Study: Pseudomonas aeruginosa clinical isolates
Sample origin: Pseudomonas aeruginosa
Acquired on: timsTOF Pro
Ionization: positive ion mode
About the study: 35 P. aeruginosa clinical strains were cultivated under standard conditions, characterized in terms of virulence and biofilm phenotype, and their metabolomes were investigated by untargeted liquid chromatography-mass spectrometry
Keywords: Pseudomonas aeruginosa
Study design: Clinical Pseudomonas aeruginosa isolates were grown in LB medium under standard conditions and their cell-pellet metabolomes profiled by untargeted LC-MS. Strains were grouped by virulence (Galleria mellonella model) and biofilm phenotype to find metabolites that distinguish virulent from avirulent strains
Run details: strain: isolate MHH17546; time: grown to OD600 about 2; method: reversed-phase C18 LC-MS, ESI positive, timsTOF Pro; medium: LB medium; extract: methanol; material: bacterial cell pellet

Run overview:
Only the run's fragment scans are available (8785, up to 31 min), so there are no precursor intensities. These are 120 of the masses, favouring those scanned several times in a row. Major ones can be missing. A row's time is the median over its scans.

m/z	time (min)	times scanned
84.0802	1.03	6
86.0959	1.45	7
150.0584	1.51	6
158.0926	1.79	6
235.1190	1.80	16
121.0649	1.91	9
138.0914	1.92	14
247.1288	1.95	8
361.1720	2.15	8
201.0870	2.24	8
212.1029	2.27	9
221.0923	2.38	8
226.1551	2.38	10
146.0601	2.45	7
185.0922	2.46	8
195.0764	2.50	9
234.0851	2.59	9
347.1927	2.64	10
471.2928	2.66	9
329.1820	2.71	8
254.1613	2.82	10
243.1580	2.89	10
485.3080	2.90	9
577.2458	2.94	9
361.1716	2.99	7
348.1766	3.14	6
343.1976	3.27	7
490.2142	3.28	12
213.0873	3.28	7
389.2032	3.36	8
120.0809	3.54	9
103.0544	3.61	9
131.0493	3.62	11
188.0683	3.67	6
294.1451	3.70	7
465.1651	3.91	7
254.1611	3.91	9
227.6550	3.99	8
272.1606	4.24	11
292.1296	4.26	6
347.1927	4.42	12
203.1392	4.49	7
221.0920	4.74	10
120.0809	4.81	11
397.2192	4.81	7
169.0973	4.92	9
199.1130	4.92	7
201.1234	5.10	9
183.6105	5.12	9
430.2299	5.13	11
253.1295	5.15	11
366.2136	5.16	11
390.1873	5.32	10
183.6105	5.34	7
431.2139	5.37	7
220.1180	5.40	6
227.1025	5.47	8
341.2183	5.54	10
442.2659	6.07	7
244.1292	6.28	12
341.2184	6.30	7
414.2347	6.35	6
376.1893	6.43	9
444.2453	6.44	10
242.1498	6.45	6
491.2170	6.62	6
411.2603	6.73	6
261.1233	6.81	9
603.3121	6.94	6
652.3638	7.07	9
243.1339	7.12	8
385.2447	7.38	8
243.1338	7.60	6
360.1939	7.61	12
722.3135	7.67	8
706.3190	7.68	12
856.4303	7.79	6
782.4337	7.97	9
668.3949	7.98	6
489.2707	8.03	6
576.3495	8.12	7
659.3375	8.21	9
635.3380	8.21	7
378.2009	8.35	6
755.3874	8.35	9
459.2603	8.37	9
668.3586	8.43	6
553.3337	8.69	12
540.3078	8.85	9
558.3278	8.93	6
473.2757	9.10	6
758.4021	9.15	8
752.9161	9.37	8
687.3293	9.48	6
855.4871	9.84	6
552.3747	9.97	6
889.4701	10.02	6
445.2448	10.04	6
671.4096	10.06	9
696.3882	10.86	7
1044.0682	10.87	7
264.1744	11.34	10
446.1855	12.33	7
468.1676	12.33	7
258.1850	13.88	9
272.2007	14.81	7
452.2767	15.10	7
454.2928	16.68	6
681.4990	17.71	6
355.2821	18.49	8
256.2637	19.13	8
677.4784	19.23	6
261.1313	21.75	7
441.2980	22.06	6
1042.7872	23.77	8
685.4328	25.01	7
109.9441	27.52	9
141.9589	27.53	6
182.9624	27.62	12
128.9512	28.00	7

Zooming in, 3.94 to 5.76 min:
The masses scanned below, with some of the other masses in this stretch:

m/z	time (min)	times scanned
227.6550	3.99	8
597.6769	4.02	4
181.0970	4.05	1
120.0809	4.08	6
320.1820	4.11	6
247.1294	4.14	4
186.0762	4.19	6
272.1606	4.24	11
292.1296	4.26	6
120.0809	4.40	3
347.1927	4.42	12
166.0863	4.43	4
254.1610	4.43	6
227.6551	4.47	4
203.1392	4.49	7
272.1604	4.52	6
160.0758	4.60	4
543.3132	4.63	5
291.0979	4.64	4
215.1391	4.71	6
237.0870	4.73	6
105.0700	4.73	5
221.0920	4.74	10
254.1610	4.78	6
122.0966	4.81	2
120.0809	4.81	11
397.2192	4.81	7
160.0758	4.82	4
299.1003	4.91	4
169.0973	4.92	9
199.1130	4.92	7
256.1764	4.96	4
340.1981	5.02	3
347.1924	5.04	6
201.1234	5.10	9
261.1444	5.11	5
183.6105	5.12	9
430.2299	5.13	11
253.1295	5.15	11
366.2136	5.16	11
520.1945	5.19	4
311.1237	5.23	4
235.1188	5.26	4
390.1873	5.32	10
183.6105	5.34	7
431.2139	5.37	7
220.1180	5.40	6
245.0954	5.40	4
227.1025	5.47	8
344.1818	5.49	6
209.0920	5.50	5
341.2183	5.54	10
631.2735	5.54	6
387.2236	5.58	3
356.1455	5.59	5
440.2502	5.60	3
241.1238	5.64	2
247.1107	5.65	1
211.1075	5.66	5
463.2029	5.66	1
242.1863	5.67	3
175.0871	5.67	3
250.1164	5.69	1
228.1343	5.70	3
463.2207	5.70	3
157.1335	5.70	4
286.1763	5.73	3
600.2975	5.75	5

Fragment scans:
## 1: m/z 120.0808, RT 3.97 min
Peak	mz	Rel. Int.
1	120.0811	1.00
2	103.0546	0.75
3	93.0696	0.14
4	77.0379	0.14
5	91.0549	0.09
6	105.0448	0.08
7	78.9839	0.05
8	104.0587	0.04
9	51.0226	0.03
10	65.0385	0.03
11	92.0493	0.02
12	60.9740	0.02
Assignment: The ion is C8H10N+. Possibly formed in the source. (p = 1.00).
Annotated peaks: m/z 51.0226 C4H3+ loss of C4H7N | m/z 65.0385 C5H5+ loss of C3H5N | m/z 77.0379 C6H5+ loss of C2H5N | m/z 91.0549 C7H7+ loss of CH3N | m/z 93.0696 C7H9+ loss of HCN | m/z 103.0546 C8H7+ loss of NH3 | m/z 120.0811 precursor

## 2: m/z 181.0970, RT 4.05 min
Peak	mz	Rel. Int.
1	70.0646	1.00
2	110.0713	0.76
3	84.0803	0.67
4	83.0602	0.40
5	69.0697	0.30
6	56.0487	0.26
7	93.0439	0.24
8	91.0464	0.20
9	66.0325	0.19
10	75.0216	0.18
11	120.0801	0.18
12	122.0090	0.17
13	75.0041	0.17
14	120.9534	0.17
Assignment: The ion is C9H13N2O2+. (p = 0.95).
Annotated peaks: m/z 56.0487 C3H6N+ loss of C6H7NO2 | m/z 69.0697 C5H9+ loss of C4H4N2O2 | m/z 70.0646 C4H8N+ loss of C5H5NO2 | m/z 83.0602 C4H7N2+ loss of C5H6O2 | m/z 84.0803 C5H10N+ loss of C4H3NO2 | m/z 93.0439 C5H5N2+ loss of C4H8O2 | m/z 120.0801 C8H10N+ loss of CH3NO2

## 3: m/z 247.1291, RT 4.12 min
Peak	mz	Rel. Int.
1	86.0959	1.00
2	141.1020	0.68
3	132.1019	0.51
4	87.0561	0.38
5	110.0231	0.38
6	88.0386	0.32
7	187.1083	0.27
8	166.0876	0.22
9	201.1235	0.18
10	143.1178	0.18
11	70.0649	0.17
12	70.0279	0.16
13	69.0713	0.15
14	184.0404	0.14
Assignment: Formula C10H18N2O5, ion [M+H]+. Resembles aspartylleucine (CC(C)CC(NC(=O)C(N)CC(=O)O)C(=O)O) but not peak for peak; possibly an isomer.
Annotated peaks: m/z 70.0279 C3H4NO+ loss of C7H15NO4 | m/z 70.0649 C4H8N+ loss of C6H11NO5 | m/z 86.0959 C5H12N+ loss of C5H7NO5 | m/z 87.0561 C3H7N2O+ loss of C7H12O4 | m/z 88.0386 C3H6NO2+ loss of C7H13NO3 | m/z 110.0231 C5H4NO2+ | m/z 132.1019 C6H14NO2+ loss of C4H5NO3 | m/z 141.1020 C7H13N2O+ loss of C3H6O4 | m/z 143.1178 C7H15N2O+ loss of C3H4O4 | m/z 187.1083 C8H15N2O3+ loss of C2H4O2 | m/z 201.1235 C9H17N2O3+ loss of CH2O2

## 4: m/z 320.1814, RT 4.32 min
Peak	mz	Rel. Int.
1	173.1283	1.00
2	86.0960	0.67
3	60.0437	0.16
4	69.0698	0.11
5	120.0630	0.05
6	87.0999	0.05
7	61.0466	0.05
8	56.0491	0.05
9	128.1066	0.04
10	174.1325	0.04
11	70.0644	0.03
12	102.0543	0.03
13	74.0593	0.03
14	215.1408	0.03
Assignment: Ion C13H26N3O6+, likely [M+H]+ of C13H25N3O6; structure open. (p = 0.95).
Annotated peaks: m/z 56.0491 C3H6N+ | m/z 60.0437 C2H6NO+ | m/z 69.0698 C5H9+ | m/z 86.0960 C5H12N+ | m/z 173.1283 C8H17N2O2+ loss of C5H9NO4

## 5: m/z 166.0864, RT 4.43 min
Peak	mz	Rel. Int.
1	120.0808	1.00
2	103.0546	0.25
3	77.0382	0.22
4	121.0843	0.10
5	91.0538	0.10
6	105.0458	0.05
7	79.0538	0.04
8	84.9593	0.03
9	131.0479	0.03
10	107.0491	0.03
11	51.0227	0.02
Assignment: Phenylalanine, NC(Cc1ccccc1)C(=O)O; C9H11NO2, [M+H]+. No standard was run. (p = 0.93).
Annotated peaks: m/z 77.0382 C6H5+ phenyl | m/z 79.0538 C6H7+ from *c1ccccc1 | m/z 91.0538 C7H7+ benzyl/tropylium | m/z 103.0546 C8H7+ loss of CH5NO2 | m/z 120.0808 C8H10N+ phenylalanine immonium
Chance of each structure for C9H11NO2 [M+H]+: Phenylalanine, NC(Cc1ccccc1)C(=O)O 93% | not listed 7%

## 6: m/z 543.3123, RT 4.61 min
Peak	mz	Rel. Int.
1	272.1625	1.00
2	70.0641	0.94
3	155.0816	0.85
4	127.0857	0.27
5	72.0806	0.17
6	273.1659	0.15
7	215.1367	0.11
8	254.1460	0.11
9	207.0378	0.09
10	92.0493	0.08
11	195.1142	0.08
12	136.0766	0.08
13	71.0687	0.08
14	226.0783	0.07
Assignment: The ion is C24H43N6O8+. (p = 0.99). Class: Polypeptides.
Annotated peaks: m/z 72.0806 C4H10N+ | m/z 92.0493 C6H6N+ | m/z 127.0857 C6H11N2O+ | m/z 136.0766 C8H10NO+ | m/z 155.0816 C7H11N2O2+ | m/z 254.1460 C7H20N5O5+

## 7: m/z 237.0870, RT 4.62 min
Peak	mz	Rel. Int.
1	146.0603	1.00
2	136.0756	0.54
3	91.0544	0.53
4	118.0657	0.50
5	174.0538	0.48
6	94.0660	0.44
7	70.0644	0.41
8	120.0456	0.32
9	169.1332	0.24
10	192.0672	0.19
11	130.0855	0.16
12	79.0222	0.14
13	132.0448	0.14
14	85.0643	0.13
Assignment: [M+H]+ of C11H12N2O4; best candidate, uncertain: Formylkynurenine, NC(CC(=O)c1ccccc1NC=O)C(=O)O. (p = 0.56).
Annotated peaks: m/z 70.0644 C4H8N+ loss of C7H5NO4 | m/z 85.0643 C5H9O+ loss of C6H4N2O3 | m/z 91.0544 C7H7+ loss of C4H6N2O4 | m/z 94.0660 C6H8N+ loss of C5H5NO4 | m/z 118.0657 C8H8N+ loss of C3H5NO4 | m/z 132.0448 C8H6NO+ loss of C3H7NO3 | m/z 136.0756 C8H10NO+ loss of C3H3NO3 | m/z 146.0603 C9H8NO+ loss of C2H5NO3
Chance of each structure for C11H12N2O4 [M+H]+: Formylkynurenine, NC(CC(=O)c1ccccc1NC=O)C(=O)O 56% | 4-(2-aminophenyl)-2-formamido-4-oxobutanoic acid, Nc1ccccc1C(=O)CC(NC=O)C(=O)O 10% | not listed 34%

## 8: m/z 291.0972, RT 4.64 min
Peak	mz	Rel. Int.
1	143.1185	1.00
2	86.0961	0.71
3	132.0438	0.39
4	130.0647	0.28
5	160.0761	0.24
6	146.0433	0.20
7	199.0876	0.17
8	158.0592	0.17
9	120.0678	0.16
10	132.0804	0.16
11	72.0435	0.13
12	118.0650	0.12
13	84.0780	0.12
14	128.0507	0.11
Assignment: Best ion formula, uncertain: C14H15N2O5+.

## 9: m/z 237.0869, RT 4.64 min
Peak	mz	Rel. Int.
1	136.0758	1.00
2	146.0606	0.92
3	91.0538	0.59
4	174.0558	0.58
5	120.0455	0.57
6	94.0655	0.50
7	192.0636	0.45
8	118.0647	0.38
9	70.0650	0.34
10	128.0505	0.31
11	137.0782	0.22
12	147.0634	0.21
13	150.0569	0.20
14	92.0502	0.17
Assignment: [M+H]+ of C11H12N2O4; best candidate, uncertain: Formylkynurenine, NC(CC(=O)c1ccccc1NC=O)C(=O)O. (p = 0.59).
Annotated peaks: m/z 70.0650 C4H8N+ loss of C7H5NO4 | m/z 91.0538 C7H7+ loss of C4H6N2O4 | m/z 92.0502 C6H6N+ loss of C5H7NO4 | m/z 94.0655 C6H8N+ loss of C5H5NO4 | m/z 118.0647 C8H8N+ loss of C3H5NO4 | m/z 136.0758 C8H10NO+ loss of C3H3NO3 | m/z 146.0606 C9H8NO+ loss of C2H5NO3 | m/z 174.0558 C10H8NO2+ loss of CH5NO2
Chance of each structure for C11H12N2O4 [M+H]+: Formylkynurenine, NC(CC(=O)c1ccccc1NC=O)C(=O)O 59% | 4-(2-aminophenyl)-2-formamido-4-oxobutanoic acid, Nc1ccccc1C(=O)CC(NC=O)C(=O)O 10% | not listed 31%

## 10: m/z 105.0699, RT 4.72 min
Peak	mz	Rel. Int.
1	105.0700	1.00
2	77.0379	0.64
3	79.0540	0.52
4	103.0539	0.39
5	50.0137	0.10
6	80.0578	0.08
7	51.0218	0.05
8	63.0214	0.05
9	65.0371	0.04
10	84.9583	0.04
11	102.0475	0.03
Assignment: The ion is C8H9+. (p = 1.00).
Annotated peaks: m/z 77.0379 C6H5+ loss of C2H4 | m/z 79.0540 C6H7+ loss of C2H2 | m/z 105.0700 precursor

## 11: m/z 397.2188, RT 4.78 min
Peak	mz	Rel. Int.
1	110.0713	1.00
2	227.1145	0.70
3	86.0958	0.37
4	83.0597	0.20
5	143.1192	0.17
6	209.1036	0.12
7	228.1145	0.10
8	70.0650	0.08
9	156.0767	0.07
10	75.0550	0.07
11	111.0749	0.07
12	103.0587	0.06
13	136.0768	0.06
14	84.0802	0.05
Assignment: Ion C17H29N6O5+, likely [M+H]+ of C17H28N6O5; structure open. (p = 0.92).
Annotated peaks: m/z 70.0650 C4H8N+ | m/z 75.0550 C2H7N2O+ | m/z 83.0597 C4H7N2+ | m/z 84.0802 C5H10N+ | m/z 86.0958 C5H12N+ | m/z 110.0713 C5H8N3+ | m/z 156.0767 C6H10N3O2+ | m/z 209.1036 C9H13N4O2+ loss of C8H16N2O3 | m/z 227.1145 C9H15N4O3+ loss of C8H14N2O2

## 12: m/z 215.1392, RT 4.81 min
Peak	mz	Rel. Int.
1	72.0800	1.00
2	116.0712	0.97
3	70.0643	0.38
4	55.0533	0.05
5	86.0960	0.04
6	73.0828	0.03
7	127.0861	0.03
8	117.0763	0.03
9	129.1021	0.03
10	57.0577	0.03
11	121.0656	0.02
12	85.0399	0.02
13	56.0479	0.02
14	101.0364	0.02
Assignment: Neutral formula C10H18N2O3 ([M+H]+); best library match Valylproline, SMILES CC(C)C(N)C(=O)N1CCCC1C(=O)O. No standard was run, so an isomer is possible. (Carboxylic acids and derivatives).
Annotated peaks: m/z 55.0533 C4H7+ loss of C6H12N2O3 | m/z 70.0643 C4H8N+ pyrrolinium (proline/pyrrolidine immonium) | m/z 72.0800 C4H10N+ valine immonium | m/z 86.0960 C5H12N+ loss of C5H7NO3 | m/z 116.0712 C5H10NO2+ from *N1CCCC1C(=O)O | m/z 127.0861 C6H11N2O+ loss of C4H8O2 | m/z 129.1021 C6H13N2O+ loss of C4H6O2

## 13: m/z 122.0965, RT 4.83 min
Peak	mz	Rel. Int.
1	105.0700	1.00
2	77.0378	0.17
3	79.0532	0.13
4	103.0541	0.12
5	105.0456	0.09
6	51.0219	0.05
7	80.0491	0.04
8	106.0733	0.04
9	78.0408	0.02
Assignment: The ion is C8H12N+. Possibly formed in the source. (p = 1.00).
Annotated peaks: m/z 77.0378 C6H5+ loss of C2H7N | m/z 80.0491 C5H6N+ loss of C3H6 | m/z 105.0700 C8H9+ loss of NH3

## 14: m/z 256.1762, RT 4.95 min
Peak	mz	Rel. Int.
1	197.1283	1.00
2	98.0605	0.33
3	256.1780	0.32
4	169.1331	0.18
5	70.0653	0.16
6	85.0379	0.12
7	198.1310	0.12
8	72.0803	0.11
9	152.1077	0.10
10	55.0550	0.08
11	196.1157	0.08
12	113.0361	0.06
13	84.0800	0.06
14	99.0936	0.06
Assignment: Ion C11H22N5O2+, likely [M+H]+ of C11H21N5O2; structure open. (p = 0.94).
Annotated peaks: m/z 55.0550 C4H7+ | m/z 70.0653 C4H8N+ loss of C7H14N4O2 | m/z 72.0803 C4H10N+ loss of C7H12N4O2 | m/z 84.0800 C5H10N+ loss of C6H12N4O2 | m/z 98.0605 C5H8NO+ loss of C6H14N4O | m/z 152.1077 C9H14NO+ loss of C2H8N4O | m/z 169.1331 C9H17N2O+ loss of C2H5N3O | m/z 197.1283 C10H17N2O2+ loss of CH5N3 | m/z 256.1780 precursor
Chance of each structure for C11H21N5O2 [M+H]+: CC(C)C1NC(=O)C(CCCNC(=N)N)NC1=O (in silico) 20% | not listed 80%

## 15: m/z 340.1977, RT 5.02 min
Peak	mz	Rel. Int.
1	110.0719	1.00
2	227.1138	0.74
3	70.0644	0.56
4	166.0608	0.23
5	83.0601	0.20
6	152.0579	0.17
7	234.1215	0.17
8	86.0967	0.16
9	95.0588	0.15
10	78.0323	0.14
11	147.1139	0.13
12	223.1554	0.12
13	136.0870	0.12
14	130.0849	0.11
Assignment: Ion C15H26N5O4+, likely [M+H]+ of C15H25N5O4; structure open. (p = 0.98).
Annotated peaks: m/z 70.0644 C4H8N+ | m/z 83.0601 C4H7N2+ | m/z 86.0967 C5H12N+ | m/z 110.0719 C5H8N3+ | m/z 136.0870 C7H10N3+ | m/z 152.0579 C7H8N2O2+• | m/z 166.0608 C7H8N3O2+ loss of C8H18N2O2 | m/z 223.1554 C11H19N4O+ loss of C4H7NO3 | m/z 227.1138 C9H15N4O3+ loss of C6H11NO

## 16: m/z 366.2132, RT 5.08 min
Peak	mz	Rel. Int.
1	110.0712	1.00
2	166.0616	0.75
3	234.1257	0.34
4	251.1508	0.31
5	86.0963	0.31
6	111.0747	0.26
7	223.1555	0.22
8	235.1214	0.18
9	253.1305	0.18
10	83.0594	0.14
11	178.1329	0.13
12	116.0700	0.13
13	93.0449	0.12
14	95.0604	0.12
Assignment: Ion C17H28N5O4+, likely [M+H]+ of C17H27N5O4; structure open. (p = 0.93).
Annotated peaks: m/z 86.0963 C5H12N+ | m/z 93.0449 C5H5N2+ | m/z 95.0604 C5H7N2+ | m/z 110.0712 C5H8N3+ | m/z 116.0700 C5H10NO2+ | m/z 166.0616 C7H8N3O2+ | m/z 223.1555 C11H19N4O+ loss of C6H9NO3 | m/z 234.1257 C14H18O3+• | m/z 251.1508 C12H19N4O2+ loss of C5H9NO2
Chance of each structure for C17H27N5O4 [M+H]+: CC(C)CC(N)C(=O)NC(Cc1cnc[nH]1)C(=O)N1CCCC1C(=O)O 47% | CCC(C)C(N)C(=O)NC(Cc1cnc[nH]1)C(=O)N1CCCC1C(=O)O 11% | not listed 42%

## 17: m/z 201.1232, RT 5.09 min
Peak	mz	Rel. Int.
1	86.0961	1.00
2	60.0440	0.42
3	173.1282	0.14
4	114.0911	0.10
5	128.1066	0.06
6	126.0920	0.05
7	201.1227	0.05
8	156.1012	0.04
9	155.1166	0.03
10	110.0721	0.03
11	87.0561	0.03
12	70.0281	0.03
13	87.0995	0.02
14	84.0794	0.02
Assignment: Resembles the [M+H]+ spectrum of Serylleucine (CC(C)CC(NC(=O)C(N)CO)C(=O)O, m/z 219.1339); the precursor differs by -H2O. Ion formula C9H17N2O3+. Treat the relationship as a lead only.
Annotated peaks: m/z 60.0440 C2H6NO+ loss of C7H11NO2 | m/z 70.0281 C3H4NO+ loss of C6H13NO2 | m/z 86.0961 C5H12N+ loss of C4H5NO3 | m/z 87.0561 C3H7N2O+ loss of C6H10O2 | m/z 114.0911 C6H12NO+ loss of C3H5NO2 | m/z 126.0920 C7H12NO+ loss of C2H5NO2 | m/z 128.1066 C7H14NO+ loss of C2H3NO2 | m/z 173.1282 C8H17N2O2+ loss of CO | m/z 201.1227 precursor

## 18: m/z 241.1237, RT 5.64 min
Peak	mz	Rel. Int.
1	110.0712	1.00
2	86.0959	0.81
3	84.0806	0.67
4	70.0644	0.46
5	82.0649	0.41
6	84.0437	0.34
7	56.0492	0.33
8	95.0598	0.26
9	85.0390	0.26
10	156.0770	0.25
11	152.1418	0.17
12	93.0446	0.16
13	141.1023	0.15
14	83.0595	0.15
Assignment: Fragments with one fitting formula: 110.0712 C5H8N3+. Commonly read as 110.0712 (histidine immonium), though other structures fit.

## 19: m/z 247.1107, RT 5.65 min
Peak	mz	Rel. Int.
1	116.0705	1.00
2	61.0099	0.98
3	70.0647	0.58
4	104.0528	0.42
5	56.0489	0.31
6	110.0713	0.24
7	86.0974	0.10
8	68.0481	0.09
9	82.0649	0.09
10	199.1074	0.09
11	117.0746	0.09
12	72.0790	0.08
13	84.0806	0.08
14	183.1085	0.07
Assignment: [M+H]+ of C10H18N2O3S; probably Methionylproline, CSCCC(N)C(=O)N1CCCC1C(=O)O or a near isomer. (p = 0.71). Class: Carboxylic acids and derivatives.
Annotated peaks: m/z 56.0489 C3H6N+ loss of C7H13NO3S | m/z 61.0099 C2H5S+ loss of C8H14N2O3 | m/z 70.0647 C4H8N+ loss of C6H11NO3S | m/z 82.0649 C5H8N+ loss of C5H11NO3S | m/z 84.0806 C5H10N+ loss of C5H9NO3S | m/z 86.0974 C5H12N+ loss of C5H7NO3S | m/z 104.0528 C4H10NS+ loss of C6H9NO3 | m/z 116.0705 C5H10NO2+ loss of C5H9NOS | m/z 199.1074 C9H15N2O3+ loss of CH4S

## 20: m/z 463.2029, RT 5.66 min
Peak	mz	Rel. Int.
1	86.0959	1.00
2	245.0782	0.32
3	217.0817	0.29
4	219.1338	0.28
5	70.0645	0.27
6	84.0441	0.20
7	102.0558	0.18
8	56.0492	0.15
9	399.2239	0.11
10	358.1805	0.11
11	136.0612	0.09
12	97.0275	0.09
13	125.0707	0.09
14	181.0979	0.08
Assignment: Ion C18H31N4O10+, likely [M+H]+ of C18H30N4O10; structure open. (p = 0.95). Class: Polypeptides.
Annotated peaks: m/z 56.0492 C3H6N+ | m/z 70.0645 C4H8N+ | m/z 84.0441 C4H6NO+ | m/z 86.0959 C5H12N+ | m/z 97.0275 C5H5O2+ | m/z 102.0558 C4H8NO2+ | m/z 125.0707 C6H9N2O+ | m/z 136.0612 C4H10NO4+ | m/z 181.0979 C9H13N2O2+ | m/z 217.0817 C8H13N2O5+ | m/z 219.1338 C9H19N2O4+

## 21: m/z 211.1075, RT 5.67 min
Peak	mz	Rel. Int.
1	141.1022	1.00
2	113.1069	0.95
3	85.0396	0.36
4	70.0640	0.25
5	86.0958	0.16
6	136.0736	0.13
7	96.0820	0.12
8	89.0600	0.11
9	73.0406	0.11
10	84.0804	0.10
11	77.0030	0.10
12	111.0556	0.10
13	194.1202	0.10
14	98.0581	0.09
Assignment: The ion is C10H15N2O3+. (p = 0.94).
Annotated peaks: m/z 73.0406 C2H5N2O+ loss of C8H10O2 | m/z 84.0804 C5H10N+ loss of C5H5NO3 | m/z 85.0396 C3H5N2O+ loss of C7H10O2 | m/z 86.0958 C5H12N+ loss of C5H3NO3 | m/z 89.0600 C4H9O2+ loss of C6H6N2O | m/z 111.0556 C5H7N2O+ loss of C5H8O2 | m/z 113.1069 C6H13N2+ loss of C4H2O3 | m/z 141.1022 C7H13N2O+ loss of C3H2O2
Chance of each structure for C10H14N2O3 [M+H]+: 1-acetyl-3-(2-methylpropylidene)piperazine-2,5-dione, CC(=O)N1CC(=O)NC(=CC(C)C)C1=O 15% | not listed 85%

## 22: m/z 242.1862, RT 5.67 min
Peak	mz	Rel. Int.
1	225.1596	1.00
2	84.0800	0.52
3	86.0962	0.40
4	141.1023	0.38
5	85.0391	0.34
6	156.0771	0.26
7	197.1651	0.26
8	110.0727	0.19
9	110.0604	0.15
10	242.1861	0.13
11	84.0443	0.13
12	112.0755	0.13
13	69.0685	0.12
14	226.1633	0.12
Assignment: Ion C12H24N3O2+, likely [M+H]+ of C12H23N3O2; structure open. (p = 0.70).
Annotated peaks: m/z 84.0443 C4H6NO+ loss of C8H18N2O | m/z 84.0800 C5H10N+ loss of C7H14N2O2 | m/z 85.0391 C3H5N2O+ loss of C9H19NO | m/z 86.0962 C5H12N+ loss of C7H12N2O2 | m/z 110.0604 C6H8NO+ loss of C6H16N2O | m/z 112.0755 C6H10NO+ loss of C6H14N2O | m/z 141.1023 C7H13N2O+ loss of C5H11NO | m/z 156.0771 C6H10N3O2+ loss of C6H14 | m/z 197.1651 C11H21N2O+ loss of CH3NO | m/z 225.1596 C12H21N2O2+ loss of NH3 | m/z 242.1861 precursor
Chance of each structure for C12H23N3O2 [M+H]+: 3-(4-aminobutyl)-6-(2-methylpropyl)piperazine-2,5-dione, CC(C)CC1NC(=O)C(CCCCN)NC1=O 34% | 3-(4-aminobutyl)-6-[(2S)-butan-2-yl]piperazine-2,5-dione, CCC(C)C1NC(=O)C(CCCCN)NC1=O (in silico) 12% | not listed 54%

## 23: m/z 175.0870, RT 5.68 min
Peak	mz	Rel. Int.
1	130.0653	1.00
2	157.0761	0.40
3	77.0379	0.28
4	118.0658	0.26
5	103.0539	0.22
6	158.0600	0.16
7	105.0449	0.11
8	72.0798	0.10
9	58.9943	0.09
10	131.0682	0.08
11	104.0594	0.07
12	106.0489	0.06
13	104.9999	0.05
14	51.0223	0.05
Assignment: Best ion formula, uncertain: C10H11N2O+. (p = 0.79).
Annotated peaks: m/z 51.0223 C4H3+ loss of C6H8N2O | m/z 77.0379 C6H5+ loss of C4H6N2O | m/z 103.0539 C8H7+ loss of C2H4N2O | m/z 105.0449 C6H5N2+ loss of C4H6O | m/z 118.0658 C8H8N+ loss of C2H3NO | m/z 130.0653 C9H8N+ loss of CH3NO | m/z 157.0761 C10H9N2+ loss of H2O | m/z 158.0600 C10H8NO+ loss of NH3
Chance of each structure for C10H10N2O [M+H]+: 2-amino-1-(1H-indol-3-yl)ethanone, NCC(=O)c1c[nH]c2ccccc12 18% | not listed 82%

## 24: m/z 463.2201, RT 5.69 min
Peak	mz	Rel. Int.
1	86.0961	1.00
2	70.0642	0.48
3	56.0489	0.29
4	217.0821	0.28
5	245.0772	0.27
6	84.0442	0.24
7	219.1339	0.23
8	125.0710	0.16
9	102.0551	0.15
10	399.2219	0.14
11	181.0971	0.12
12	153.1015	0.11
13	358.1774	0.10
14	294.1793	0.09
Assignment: Fragments with one fitting formula: 125.0710 C6H9N2O+, 102.0551 C4H8NO2+, 86.0961 C5H12N+, 84.0442 C4H6NO+, 56.0489 C3H6N+. Commonly read as 86.0961 (leucine or isoleucine immonium), 84.0442 (glutamate or glutamine fragment), though other structures fit.

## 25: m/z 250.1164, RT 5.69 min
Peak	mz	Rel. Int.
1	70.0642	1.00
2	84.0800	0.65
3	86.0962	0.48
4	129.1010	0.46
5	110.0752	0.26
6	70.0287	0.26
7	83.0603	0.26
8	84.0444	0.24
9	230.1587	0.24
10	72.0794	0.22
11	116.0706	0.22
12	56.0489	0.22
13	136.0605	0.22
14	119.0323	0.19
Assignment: The ion is C10H17N3NaO3+. (p = 0.97). Class: Carboxylic acids and derivatives. Another ion of the same compound would help confirm this.
Annotated peaks: m/z 56.0489 C3H6N+ loss of C7H11N2NaO3 | m/z 70.0287 C3H4NO+ loss of C7H13N2NaO2 | m/z 70.0642 C4H8N+ loss of C6H9N2NaO3 | m/z 83.0603 C4H7N2+ loss of C6H10NNaO3 | m/z 84.0444 C4H6NO+ loss of C6H11N2NaO2 | m/z 84.0800 C5H10N+ loss of C5H7N2NaO3 | m/z 86.0962 C5H12N+ loss of C5H5N2NaO3 | m/z 116.0706 C5H10NO2+ loss of C5H7N2NaO

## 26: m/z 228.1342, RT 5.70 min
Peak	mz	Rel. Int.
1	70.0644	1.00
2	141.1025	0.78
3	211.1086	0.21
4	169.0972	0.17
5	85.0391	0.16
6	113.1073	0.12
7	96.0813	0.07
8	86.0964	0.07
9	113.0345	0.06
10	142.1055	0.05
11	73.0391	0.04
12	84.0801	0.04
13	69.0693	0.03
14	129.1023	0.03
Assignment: The ion is C10H18N3O3+. (p = 0.99). Class: Carboxylic acids and derivatives.
Annotated peaks: m/z 70.0644 C4H8N+ loss of C6H10N2O3 | m/z 85.0391 C3H5N2O+ loss of C7H13NO2 | m/z 86.0964 C5H12N+ loss of C5H6N2O3 | m/z 96.0813 C6H10N+ loss of C4H8N2O3 | m/z 113.0345 C4H5N2O2+ loss of C6H13NO | m/z 113.1073 C6H13N2+ loss of C4H5NO3 | m/z 141.1025 C7H13N2O+ loss of C3H5NO2 | m/z 169.0972 C8H13N2O2+ loss of C2H5NO | m/z 211.1086 C10H15N2O3+ loss of NH3

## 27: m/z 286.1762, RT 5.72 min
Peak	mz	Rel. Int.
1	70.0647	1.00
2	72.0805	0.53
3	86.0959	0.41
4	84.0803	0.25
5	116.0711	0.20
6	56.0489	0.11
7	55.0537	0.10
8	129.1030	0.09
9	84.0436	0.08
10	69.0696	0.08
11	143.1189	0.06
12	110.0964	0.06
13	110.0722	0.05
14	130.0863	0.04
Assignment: Ion C13H24N3O4+, likely [M+H]+ of C13H23N3O4; structure open. (p = 0.98). Class: Carboxylic acids and derivatives.
Annotated peaks: m/z 55.0537 C4H7+ | m/z 56.0489 C3H6N+ | m/z 69.0696 C5H9+ | m/z 70.0647 C4H8N+ | m/z 72.0805 C4H10N+ | m/z 84.0436 C4H6NO+ | m/z 84.0803 C5H10N+ | m/z 86.0959 C5H12N+ | m/z 110.0722 C5H8N3+ loss of C8H16O4 | m/z 110.0964 C7H12N+ loss of C6H12N2O4 | m/z 116.0711 C5H10NO2+ loss of C8H14N2O2 | m/z 129.1030 C6H13N2O+ loss of C7H11NO3 | m/z 143.1189 C7H15N2O+ loss of C6H9NO3

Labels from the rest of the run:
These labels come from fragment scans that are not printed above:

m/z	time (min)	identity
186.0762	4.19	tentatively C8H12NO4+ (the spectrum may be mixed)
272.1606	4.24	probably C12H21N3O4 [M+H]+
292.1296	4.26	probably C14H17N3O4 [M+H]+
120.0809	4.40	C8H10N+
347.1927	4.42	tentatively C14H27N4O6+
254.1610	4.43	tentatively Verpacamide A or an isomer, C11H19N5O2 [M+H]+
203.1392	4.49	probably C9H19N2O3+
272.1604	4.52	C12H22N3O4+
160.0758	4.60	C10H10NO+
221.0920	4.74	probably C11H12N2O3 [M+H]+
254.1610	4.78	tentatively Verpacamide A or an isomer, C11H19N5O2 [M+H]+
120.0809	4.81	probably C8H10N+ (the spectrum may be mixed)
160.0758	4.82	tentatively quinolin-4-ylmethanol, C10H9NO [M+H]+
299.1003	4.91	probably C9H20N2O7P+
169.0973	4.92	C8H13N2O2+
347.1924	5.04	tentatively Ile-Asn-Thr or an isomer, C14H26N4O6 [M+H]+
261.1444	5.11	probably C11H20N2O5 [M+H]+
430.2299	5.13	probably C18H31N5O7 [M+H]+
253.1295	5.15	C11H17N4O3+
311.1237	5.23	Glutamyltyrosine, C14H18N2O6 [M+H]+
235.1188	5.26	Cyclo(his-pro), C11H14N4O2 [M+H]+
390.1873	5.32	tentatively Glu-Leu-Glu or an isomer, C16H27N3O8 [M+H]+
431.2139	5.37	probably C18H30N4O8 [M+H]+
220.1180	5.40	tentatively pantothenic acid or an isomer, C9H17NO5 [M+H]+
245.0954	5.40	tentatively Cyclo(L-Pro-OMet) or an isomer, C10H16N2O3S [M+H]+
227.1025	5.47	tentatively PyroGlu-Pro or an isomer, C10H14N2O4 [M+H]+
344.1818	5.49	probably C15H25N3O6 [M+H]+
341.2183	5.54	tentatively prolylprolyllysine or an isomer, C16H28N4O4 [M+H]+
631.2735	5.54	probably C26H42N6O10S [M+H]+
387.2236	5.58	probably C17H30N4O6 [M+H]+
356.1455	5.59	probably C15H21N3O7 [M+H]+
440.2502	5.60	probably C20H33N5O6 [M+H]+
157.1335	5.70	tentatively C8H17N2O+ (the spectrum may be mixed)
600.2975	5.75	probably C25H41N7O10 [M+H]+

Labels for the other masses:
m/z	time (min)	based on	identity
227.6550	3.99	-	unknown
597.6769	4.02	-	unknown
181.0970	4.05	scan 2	C9H13N2O2+
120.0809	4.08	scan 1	C8H10N+
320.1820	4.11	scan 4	probably C13H25N3O6 [M+H]+
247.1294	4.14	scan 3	tentatively aspartylleucine or an isomer, C10H18N2O5 [M+H]+
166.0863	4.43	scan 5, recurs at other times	Phenylalanine, C9H11NO2 [M+H]+ (perhaps background, or a peak's tail)
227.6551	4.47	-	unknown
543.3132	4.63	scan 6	C24H43N6O8+
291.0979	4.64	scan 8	tentatively C14H15N2O5+
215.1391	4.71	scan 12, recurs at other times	putatively Valylproline, C10H18N2O3 [M+H]+ (perhaps background, or a peak's tail)
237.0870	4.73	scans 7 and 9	tentatively Formylkynurenine, C11H12N2O4 [M+H]+
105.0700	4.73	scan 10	C8H9+
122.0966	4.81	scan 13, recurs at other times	C8H12N+ (perhaps background, or a peak's tail)
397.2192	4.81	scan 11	probably C17H28N6O5 [M+H]+
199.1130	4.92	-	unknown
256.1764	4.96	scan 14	probably C11H21N5O2 [M+H]+
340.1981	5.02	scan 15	probably C15H25N5O4 [M+H]+
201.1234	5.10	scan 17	C9H17N2O3+
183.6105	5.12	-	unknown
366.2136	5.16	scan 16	probably C17H27N5O4 [M+H]+
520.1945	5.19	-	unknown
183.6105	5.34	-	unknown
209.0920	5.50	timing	probably [M+H-H2O]+ of the molecule that gives 227.1025 (tentatively PyroGlu-Pro or an isomer)
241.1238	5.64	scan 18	unknown
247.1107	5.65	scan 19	likely Methionylproline or an isomer, C10H18N2O3S [M+H]+
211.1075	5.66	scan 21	C10H15N2O3+
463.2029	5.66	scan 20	probably C18H30N4O10 [M+H]+
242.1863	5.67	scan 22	probably C12H23N3O2 [M+H]+
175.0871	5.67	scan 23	tentatively C10H11N2O+
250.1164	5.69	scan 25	probably C10H17N3NaO3+
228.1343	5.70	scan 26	C10H18N3O3+
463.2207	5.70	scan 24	unknown
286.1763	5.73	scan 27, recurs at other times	probably C13H23N3O4 [M+H]+ (perhaps background, or a peak's tail)

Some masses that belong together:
- At 5.47 min, 2 masses probably come from one molecule, tentatively PyroGlu-Pro or an isomer (C10H14N2O4): 227.1025 [M+H]+ and 209.0920 [M+H-H2O]+.